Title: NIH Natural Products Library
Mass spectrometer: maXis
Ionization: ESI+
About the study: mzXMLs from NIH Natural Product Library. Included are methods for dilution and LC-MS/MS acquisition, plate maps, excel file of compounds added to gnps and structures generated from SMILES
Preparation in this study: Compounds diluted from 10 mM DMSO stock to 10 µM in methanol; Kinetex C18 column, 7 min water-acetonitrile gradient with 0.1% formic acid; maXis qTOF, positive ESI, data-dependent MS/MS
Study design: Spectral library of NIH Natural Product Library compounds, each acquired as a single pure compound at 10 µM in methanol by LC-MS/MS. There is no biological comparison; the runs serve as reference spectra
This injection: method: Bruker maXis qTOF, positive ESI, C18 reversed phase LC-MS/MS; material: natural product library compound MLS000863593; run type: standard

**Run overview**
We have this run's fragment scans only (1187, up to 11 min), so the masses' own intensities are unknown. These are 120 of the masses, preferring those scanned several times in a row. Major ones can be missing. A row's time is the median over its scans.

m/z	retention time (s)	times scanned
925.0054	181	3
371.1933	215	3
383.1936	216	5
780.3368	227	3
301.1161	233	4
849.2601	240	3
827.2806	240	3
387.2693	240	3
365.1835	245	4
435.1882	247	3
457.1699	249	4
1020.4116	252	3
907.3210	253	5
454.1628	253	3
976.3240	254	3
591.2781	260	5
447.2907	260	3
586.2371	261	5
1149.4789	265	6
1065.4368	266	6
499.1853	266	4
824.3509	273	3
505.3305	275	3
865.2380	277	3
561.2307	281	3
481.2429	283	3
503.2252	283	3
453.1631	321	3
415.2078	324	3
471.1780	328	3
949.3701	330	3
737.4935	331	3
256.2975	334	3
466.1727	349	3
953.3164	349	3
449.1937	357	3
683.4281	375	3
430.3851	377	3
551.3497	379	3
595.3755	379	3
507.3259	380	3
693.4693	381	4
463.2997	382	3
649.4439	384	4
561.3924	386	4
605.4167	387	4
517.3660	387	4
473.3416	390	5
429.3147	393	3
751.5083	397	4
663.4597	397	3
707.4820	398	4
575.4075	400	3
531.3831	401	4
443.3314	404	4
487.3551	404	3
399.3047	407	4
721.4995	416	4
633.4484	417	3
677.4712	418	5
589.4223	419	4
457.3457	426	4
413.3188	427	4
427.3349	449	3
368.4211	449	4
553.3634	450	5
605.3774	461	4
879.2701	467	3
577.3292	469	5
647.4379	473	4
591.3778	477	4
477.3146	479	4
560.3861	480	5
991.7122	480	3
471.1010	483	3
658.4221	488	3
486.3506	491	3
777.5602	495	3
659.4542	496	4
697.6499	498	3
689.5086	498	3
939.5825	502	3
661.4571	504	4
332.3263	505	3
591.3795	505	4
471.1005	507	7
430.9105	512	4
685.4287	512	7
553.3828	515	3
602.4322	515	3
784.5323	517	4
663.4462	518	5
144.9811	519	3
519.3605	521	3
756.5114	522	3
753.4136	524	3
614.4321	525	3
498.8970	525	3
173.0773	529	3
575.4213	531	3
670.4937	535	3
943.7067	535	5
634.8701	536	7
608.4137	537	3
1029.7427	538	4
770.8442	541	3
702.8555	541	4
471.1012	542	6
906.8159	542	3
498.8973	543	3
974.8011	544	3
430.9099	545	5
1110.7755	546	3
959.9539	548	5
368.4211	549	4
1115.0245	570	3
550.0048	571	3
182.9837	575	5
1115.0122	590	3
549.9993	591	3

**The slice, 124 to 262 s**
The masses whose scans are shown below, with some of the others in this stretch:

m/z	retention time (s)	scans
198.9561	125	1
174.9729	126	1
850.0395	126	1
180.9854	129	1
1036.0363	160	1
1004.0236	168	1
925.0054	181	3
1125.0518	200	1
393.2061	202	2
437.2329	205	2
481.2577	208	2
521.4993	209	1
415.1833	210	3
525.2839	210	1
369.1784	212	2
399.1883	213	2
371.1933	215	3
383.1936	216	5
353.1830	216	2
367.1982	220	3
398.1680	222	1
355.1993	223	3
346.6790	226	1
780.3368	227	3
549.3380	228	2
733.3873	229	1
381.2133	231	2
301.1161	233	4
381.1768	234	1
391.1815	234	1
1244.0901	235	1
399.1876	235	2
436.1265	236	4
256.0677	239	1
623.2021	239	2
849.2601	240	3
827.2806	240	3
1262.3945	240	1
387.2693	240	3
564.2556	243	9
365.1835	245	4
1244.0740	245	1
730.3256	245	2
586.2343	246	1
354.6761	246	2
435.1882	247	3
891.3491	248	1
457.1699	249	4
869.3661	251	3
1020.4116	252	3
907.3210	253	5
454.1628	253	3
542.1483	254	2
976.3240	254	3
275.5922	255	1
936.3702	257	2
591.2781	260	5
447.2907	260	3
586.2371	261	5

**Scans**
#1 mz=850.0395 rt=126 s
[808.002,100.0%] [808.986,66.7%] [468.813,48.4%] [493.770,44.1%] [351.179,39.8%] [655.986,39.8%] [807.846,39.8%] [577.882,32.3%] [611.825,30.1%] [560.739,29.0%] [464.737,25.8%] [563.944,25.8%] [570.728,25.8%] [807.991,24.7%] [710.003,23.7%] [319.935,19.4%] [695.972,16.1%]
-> Neutral losses: C3H6 to 808.002, C3H6 to 807.991.

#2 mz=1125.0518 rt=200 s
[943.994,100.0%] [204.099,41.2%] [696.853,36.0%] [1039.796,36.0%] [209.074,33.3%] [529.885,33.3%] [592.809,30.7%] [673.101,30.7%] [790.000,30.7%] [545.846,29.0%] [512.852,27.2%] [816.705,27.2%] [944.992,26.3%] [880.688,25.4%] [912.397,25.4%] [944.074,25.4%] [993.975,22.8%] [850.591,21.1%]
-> Best ion formula, uncertain: C73H138NO6+.

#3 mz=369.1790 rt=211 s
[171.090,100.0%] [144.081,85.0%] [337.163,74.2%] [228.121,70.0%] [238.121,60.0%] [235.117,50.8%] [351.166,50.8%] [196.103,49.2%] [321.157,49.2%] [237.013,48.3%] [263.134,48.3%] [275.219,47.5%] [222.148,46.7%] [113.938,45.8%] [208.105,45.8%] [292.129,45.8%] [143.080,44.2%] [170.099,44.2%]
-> Best ion formula, uncertain: C21H25N2O4+. This scan alone may not settle the call.

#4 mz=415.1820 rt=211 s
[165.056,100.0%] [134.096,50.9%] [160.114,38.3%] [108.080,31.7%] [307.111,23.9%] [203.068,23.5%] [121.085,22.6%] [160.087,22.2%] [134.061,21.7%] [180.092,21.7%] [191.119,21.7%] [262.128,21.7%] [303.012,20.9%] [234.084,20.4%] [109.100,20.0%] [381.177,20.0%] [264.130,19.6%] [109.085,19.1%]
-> Low-mass fragments fit 121.085 C5H13O3+.

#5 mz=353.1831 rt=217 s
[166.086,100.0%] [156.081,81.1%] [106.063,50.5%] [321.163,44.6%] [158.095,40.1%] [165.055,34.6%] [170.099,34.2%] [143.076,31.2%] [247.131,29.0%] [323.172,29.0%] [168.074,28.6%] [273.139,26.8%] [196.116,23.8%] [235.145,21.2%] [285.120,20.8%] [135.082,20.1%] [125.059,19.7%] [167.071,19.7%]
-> Neutral losses: CH2O to 323.172, C5H8 to 285.120.

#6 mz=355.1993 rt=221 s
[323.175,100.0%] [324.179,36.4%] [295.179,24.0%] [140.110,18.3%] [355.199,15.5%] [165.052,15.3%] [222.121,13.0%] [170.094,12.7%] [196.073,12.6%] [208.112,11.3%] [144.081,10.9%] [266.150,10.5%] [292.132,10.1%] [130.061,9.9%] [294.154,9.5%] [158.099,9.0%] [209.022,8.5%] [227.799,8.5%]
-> Best ion formula, uncertain: C21H27N2O3+. Confidence 0.83.
Peak formulas, by exact mass:
  355.199 precursor
  323.175 C20H23N2O2+ (loss of CH4O)
  295.179 C19H23N2O+ (loss of C2H4O2)
  292.132 C19H18NO2+
  208.112 C15H14N+
  144.081 C10H10N+

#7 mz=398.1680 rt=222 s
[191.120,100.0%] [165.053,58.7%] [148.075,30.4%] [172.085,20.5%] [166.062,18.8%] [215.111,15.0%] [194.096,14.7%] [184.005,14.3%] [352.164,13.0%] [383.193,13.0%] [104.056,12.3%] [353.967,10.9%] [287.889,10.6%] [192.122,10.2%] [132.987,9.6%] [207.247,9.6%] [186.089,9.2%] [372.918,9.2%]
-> Best ion formula, uncertain: C21H24N3O5+. Confidence 0.57.
Peak formulas, by exact mass:
  352.164 C20H22N3O3+ (loss of CH2O2)
  194.096 C14H12N+
  191.120 C11H15N2O+
  166.062 C7H8N3O2+
  148.075 C9H10NO+
  132.987 C2HN2O5+

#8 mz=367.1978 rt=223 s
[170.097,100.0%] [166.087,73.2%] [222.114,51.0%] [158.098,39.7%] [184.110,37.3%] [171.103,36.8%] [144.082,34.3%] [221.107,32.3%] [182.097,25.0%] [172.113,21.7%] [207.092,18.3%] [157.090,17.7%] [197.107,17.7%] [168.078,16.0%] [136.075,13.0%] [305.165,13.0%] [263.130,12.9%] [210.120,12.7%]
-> Best ion formula, uncertain: C22H27N2O3+. Confidence 0.59.
Candidates for C22H26N2O3 [M+H]+, with the chance of each:
  Voachalotine, CC=C1CN2C3CC1C(CO)(C(=O)OC)C2Cc1c3n(C)c2ccccc12, p=43%
  not listed, p=57%
Peak formulas, by exact mass:
  305.165 C20H21N2O+ (loss of C2H6O2)
  222.114 C12H16NO3+
  221.107 C15H13N2+
  207.092 C14H11N2+
  197.107 C13H13N2+
  182.097 C13H12N+
  172.113 C12H14N+
  171.103 C9H15O3+
  170.097 C12H12N+
  166.087 C9H12NO2+
  158.098 C11H12N+
  144.082 C10H10N+
  136.075 C8H10NO+

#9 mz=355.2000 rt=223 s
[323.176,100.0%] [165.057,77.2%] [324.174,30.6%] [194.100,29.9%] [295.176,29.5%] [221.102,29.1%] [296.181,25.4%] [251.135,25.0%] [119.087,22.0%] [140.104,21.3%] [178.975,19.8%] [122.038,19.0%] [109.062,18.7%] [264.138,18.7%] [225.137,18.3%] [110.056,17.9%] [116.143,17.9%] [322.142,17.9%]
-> Best ion formula, uncertain: C21H27N2O3+. Confidence 0.59.
Peak formulas, by exact mass:
  323.176 C20H23N2O2+ (loss of CH4O)
  264.138 C18H18NO+ (loss of C3H9NO2)
  165.057 C9H9O3+
  119.087 C9H11+
  116.143 C7H18N+
  109.062 C2H9N2O3+

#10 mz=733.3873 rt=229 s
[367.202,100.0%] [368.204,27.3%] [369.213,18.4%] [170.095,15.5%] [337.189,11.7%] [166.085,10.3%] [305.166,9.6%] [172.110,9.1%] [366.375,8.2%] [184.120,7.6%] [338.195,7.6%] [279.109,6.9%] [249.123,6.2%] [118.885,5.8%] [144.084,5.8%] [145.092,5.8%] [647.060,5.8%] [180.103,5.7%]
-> Unknown.

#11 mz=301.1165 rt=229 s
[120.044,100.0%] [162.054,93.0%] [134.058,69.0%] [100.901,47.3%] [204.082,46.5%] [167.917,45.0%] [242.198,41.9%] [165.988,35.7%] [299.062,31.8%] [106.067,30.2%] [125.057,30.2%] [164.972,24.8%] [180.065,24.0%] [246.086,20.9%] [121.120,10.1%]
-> Best ion formula, uncertain: C16H17N2O4+. Confidence 0.79.
Peak formulas, by exact mass:
  204.082 C15H10N+
  180.065 C9H10NO3+
  162.054 C9H8NO2+
  125.057 C2H9N2O4+
  120.044 C7H6NO+
  106.067 C7H8N+

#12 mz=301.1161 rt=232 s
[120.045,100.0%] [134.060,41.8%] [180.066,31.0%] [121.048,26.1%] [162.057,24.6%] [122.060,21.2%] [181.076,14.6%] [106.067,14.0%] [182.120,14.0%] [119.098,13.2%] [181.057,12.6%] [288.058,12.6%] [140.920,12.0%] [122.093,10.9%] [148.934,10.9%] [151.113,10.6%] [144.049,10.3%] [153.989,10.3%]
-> Likely 2,3-dihydroxy-N,N'-diphenylbutanediamide, O=C(Nc1ccccc1)C(O)C(O)C(=O)Nc1ccccc1 (C16H16N2O4, [M+H]+). Confidence 0.83.
Candidates for C16H16N2O4 [M+H]+, with the chance of each:
  2,3-dihydroxy-N,N'-diphenylbutanediamide, O=C(Nc1ccccc1)C(O)C(O)C(=O)Nc1ccccc1, p=83%
  not listed, p=17%
Peak formulas, by exact mass:
  181.076 C12H9N2+
  180.066 C9H10NO3+
  162.057 C9H8NO2+
  134.060 C8H8NO+
  122.060 C7H8NO+
  120.045 C7H6NO+

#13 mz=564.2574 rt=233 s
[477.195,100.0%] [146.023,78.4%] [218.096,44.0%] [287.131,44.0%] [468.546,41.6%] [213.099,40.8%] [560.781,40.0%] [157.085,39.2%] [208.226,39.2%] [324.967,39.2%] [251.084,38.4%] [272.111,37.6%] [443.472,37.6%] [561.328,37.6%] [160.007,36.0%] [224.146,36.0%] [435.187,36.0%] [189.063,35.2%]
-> Formula candidates: C32H38NO8+, score 0.11; C25H43NO11P+, score 0.08.

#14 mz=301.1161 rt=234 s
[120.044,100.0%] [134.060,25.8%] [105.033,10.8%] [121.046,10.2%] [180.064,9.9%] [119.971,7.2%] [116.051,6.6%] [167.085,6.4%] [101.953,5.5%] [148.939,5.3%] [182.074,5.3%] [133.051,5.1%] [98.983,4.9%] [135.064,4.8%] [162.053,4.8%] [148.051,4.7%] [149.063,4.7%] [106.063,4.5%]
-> Tentative: 2,3-dihydroxy-N,N'-diphenylbutanediamide (C16H16N2O4, [M+H]+), N(C(=O)C(O)C(O)C(=O)Nc1ccccc1)c1ccccc1, or a close isomer.
Peak formulas, by exact mass:
  180.064 C9H10NO3+
  167.085 C13H11+
  134.060 C8H8NO+
  133.051 C5H9O4+
  120.044 C7H6NO+
  116.051 C8H6N+
  105.033 C7H5O+

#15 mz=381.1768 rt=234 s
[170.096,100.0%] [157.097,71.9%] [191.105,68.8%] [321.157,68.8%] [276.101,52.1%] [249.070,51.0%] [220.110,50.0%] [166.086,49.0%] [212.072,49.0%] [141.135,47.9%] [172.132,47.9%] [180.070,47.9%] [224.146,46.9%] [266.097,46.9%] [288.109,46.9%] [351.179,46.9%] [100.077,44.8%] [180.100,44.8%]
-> Best ion formula, uncertain: C22H25N2O4+. This scan alone may not settle the call. Confidence 0.67.
Peak formulas, by exact mass:
  321.157 C20H21N2O2+ (loss of C2H4O2)
  276.101 C18H14NO2+
  266.097 C20H12N+
  224.146 C16H18N+
  212.072 C13H10NO2+
  172.132 C9H18NO2+
  170.096 C12H12N+
  166.086 C9H12NO2+
  157.097 C7H13N2O2+
  100.077 C5H10NO+

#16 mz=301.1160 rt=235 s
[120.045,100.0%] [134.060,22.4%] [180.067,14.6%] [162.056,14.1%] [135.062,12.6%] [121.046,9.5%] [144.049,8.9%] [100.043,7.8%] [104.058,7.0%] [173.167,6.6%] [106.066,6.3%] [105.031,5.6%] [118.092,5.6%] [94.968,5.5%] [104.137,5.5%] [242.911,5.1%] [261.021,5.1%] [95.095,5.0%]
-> Likely 2,3-dihydroxy-N,N'-diphenylbutanediamide, O=C(Nc1ccccc1)C(O)C(O)C(=O)Nc1ccccc1 (C16H16N2O4, [M+H]+). Confidence 0.83.
Candidates for C16H16N2O4 [M+H]+, with the chance of each:
  2,3-dihydroxy-N,N'-diphenylbutanediamide, O=C(Nc1ccccc1)C(O)C(O)C(=O)Nc1ccccc1, p=83%
  not listed, p=17%
Peak formulas, by exact mass:
  180.067 C9H10NO3+
  162.056 C9H8NO2+
  134.060 C8H8NO+
  120.045 C7H6NO+
  106.066 C7H8N+
  105.031 C2H5N2O3+

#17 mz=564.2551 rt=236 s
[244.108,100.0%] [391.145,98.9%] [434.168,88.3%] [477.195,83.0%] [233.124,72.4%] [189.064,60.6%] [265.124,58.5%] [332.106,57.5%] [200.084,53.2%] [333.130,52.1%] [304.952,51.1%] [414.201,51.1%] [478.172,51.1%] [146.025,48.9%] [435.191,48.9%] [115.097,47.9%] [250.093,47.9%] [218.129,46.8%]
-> Formula candidates: C25H43NO11P+, score 0.18.

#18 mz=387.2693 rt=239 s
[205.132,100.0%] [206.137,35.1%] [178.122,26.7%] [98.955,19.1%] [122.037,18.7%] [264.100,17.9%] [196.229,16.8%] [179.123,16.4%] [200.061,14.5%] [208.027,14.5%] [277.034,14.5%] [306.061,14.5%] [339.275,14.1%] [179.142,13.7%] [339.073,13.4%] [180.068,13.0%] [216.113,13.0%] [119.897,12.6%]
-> Ion formula C20H36N4NaO2+; adduct and structure open. This scan alone may not settle the call.

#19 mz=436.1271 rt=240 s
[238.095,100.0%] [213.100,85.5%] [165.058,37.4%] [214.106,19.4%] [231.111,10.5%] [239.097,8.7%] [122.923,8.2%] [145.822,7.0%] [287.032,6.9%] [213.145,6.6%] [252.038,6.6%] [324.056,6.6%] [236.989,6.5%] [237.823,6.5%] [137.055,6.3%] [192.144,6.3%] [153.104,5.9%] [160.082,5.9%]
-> Unknown.

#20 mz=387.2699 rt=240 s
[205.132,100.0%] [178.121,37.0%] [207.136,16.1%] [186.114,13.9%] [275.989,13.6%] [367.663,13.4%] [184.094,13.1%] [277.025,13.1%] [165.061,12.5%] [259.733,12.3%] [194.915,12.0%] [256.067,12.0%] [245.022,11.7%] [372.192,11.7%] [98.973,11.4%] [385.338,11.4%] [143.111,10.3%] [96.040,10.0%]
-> Best ion formula, uncertain: C20H36N4NaO2+. This scan alone may not settle the call. Confidence 0.76.
Peak formulas, by exact mass:
  205.132 C10H18N2NaO+

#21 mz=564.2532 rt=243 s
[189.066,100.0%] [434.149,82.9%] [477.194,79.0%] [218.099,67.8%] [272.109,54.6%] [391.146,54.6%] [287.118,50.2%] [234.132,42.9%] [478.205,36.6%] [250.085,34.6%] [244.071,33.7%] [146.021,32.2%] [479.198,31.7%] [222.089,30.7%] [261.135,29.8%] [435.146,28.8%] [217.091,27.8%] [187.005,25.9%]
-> Formula candidates: C25H43NO11P+, score 0.10.

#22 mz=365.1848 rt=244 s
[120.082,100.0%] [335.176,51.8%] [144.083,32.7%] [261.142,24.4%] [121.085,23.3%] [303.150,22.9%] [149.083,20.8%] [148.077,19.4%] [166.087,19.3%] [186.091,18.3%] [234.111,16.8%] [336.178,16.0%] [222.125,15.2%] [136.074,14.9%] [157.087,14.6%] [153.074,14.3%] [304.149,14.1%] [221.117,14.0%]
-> Neutral losses: CH2O to 335.176. Formula candidates: C22H25N2O3+, score 0.61. The first would be C22H24N2O3 as [M+H]+. Under C22H25N2O3+: assigned product ions: 335.176 C21H23N2O2+, 303.150 C20H19N2O+, 261.142 C18H17N2+, 234.111 C13H16NO3+, 221.117 C13H17O3+, 186.091 C12H12NO+, 166.087 C9H12NO2+, 157.087 C8H13O3+, 148.077 C9H10NO+, 144.083 C10H10N+, 136.074 C8H10NO+, 120.082 C8H10N+.

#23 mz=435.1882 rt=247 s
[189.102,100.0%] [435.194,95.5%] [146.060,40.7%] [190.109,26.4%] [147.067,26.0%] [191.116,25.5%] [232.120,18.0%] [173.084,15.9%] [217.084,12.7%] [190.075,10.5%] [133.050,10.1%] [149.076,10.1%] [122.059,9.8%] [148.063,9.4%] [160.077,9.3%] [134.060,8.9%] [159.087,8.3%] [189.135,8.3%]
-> Ion formula C25H27N2O5+; adduct and structure open. Confidence 0.99.
Peak formulas, by exact mass:
  435.194 precursor
  232.120 C10H18NO5+
  190.109 C8H16NO4+
  189.102 C11H13N2O+
  160.077 C10H10NO+
  147.067 C6H11O4+
  146.060 C9H8NO+
  134.060 C8H8NO+
  133.050 C5H9O4+
  122.059 C7H8NO+

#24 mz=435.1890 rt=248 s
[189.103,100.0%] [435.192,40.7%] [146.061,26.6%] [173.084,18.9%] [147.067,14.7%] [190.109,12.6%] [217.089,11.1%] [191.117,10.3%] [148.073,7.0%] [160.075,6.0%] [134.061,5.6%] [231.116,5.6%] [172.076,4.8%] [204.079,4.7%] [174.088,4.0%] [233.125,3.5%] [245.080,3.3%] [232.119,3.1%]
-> Ion formula C25H27N2O5+; adduct and structure open. Confidence 0.99.
Peak formulas, by exact mass:
  435.192 precursor
  204.079 C15H10N+
  191.117 C11H15N2O+
  189.103 C11H13N2O+
  172.076 C11H10NO+
  160.075 C10H10NO+
  147.067 C6H11O4+
  146.061 C9H8NO+
  134.061 C8H8NO+

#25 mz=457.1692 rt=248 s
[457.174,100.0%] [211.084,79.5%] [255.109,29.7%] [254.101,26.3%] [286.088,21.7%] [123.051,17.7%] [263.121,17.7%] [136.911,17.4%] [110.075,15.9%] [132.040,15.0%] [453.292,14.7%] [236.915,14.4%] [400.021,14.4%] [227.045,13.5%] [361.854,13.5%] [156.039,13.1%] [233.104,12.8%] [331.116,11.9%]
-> [M+Na]+ of C25H26N2O5; a weak lead is CCc1cc(=O)oc2c(C)c(OCC(=O)N3CC4CC(C3)c3cccc(=O)n3C4)ccc12 or something close to it. Confidence 0.58. Class: Lupin alkaloids. Another ion of the same compound would help confirm this.
Peak formulas, by exact mass:
  457.174 precursor
  263.121 C17H15N2O+
  233.104 C14H14N2Na+
  211.084 C11H12N2NaO+

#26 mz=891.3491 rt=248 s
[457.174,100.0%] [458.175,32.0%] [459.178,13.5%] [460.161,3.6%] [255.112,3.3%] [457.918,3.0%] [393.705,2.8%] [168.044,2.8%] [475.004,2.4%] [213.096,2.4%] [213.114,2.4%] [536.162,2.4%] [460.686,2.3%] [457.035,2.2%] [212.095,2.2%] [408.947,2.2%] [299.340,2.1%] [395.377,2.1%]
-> Appears at about the same time as scan 25, and together they fit one molecule, C25H26N2O5, as [M+Na]+ there and [2M+Na]+ here. [2M+Na]+ of C25H26N2O5; a weak lead is CCc1cc(=O)oc2c(C)c(OCC(=O)N3CC4CC(C3)c3cccc(=O)n3C4)ccc12 or something close to it. Another ion of the same compound would help confirm this. Confidence 0.53.

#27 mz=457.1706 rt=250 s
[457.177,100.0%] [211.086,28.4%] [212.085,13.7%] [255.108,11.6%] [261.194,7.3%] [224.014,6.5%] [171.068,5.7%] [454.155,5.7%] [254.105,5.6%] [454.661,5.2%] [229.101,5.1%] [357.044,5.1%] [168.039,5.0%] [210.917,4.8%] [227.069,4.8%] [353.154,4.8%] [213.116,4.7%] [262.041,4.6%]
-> [M+Na]+ of C25H26N2O5; a weak lead is CCc1cc(=O)oc2c(C)c(OCC(=O)N3CC4CC(C3)c3cccc(=O)n3C4)ccc12 or something close to it. Confidence 0.57. Class: Lupin alkaloids. Another ion of the same compound would help confirm this.
Peak formulas, by exact mass:
  457.177 precursor
  254.105 C12H16NO5+

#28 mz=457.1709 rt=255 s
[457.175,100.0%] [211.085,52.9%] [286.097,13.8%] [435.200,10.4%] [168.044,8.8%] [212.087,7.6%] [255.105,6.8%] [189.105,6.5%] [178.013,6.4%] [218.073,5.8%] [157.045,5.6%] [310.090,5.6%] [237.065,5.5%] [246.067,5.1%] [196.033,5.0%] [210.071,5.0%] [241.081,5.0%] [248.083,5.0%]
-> [M+Na]+ of C25H26N2O5; a weak lead is CCc1cc(=O)oc2c(C)c(OCC(=O)N3CC4CC(C3)c3cccc(=O)n3C4)ccc12 or something close to it. Another ion of the same compound would help confirm this. Confidence 0.57.

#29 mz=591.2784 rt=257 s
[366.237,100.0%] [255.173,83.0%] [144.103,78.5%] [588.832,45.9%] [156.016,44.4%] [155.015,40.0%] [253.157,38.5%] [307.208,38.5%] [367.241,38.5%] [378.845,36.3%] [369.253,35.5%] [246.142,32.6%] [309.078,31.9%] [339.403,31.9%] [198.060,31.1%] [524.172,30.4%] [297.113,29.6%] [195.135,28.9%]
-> Formula candidates: C32H39N4O7+, score 0.10.

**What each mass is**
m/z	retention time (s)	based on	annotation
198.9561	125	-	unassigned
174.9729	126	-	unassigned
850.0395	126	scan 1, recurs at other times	unassigned (perhaps background, or a peak's tail)
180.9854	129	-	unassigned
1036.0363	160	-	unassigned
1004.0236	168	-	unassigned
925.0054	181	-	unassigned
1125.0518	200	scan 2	tentatively C73H138NO6+
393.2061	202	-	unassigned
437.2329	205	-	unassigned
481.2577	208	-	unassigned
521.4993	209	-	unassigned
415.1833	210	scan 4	unassigned
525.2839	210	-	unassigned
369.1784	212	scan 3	tentatively C21H25N2O4+
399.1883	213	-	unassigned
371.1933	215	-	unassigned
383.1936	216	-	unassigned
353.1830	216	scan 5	unassigned
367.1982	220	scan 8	tentatively C22H27N2O3+
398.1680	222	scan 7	tentatively C21H24N3O5+
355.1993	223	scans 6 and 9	tentatively C21H27N2O3+
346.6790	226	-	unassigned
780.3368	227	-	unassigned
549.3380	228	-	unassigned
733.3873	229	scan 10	unassigned
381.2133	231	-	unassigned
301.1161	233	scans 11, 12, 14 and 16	likely 2,3-dihydroxy-N,N'-diphenylbutanediamide, C16H16N2O4 [M+H]+
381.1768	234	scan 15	tentatively C22H25N2O4+
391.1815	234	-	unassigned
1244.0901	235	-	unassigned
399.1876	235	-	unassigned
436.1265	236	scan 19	unassigned
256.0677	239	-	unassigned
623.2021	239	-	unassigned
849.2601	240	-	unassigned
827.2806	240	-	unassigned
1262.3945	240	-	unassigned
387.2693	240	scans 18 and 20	probably C20H36N4NaO2+
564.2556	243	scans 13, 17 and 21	unassigned
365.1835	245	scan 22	unassigned
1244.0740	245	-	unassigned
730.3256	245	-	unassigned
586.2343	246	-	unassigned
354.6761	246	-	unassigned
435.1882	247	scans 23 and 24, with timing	probably [M+H]+ of the molecule that gives 457.1699 (C25H26N2O5)
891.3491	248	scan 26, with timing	probably [2M+Na]+ of the molecule that gives 457.1699 (C25H26N2O5)
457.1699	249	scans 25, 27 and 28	tentatively CCc1cc(=O)oc2c(C)c(OCC(=O)N3CC4CC(C3)c3cccc(=O)n3C4)ccc12 or an isomer, C25H26N2O5 [M+Na]+
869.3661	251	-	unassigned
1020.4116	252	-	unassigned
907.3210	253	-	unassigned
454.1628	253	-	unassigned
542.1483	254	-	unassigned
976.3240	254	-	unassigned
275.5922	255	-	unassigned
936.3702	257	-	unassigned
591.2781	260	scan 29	unassigned
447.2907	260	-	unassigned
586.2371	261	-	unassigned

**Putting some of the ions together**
- At 249 s, 3 masses probably come from one molecule, tentatively CCc1cc(=O)oc2c(C)c(OCC(=O)N3CC4CC(C3)c3cccc(=O)n3C4)ccc12 or an isomer (C25H26N2O5): 457.1699 [M+Na]+, 435.1882 [M+H]+ and 891.3491 [2M+Na]+.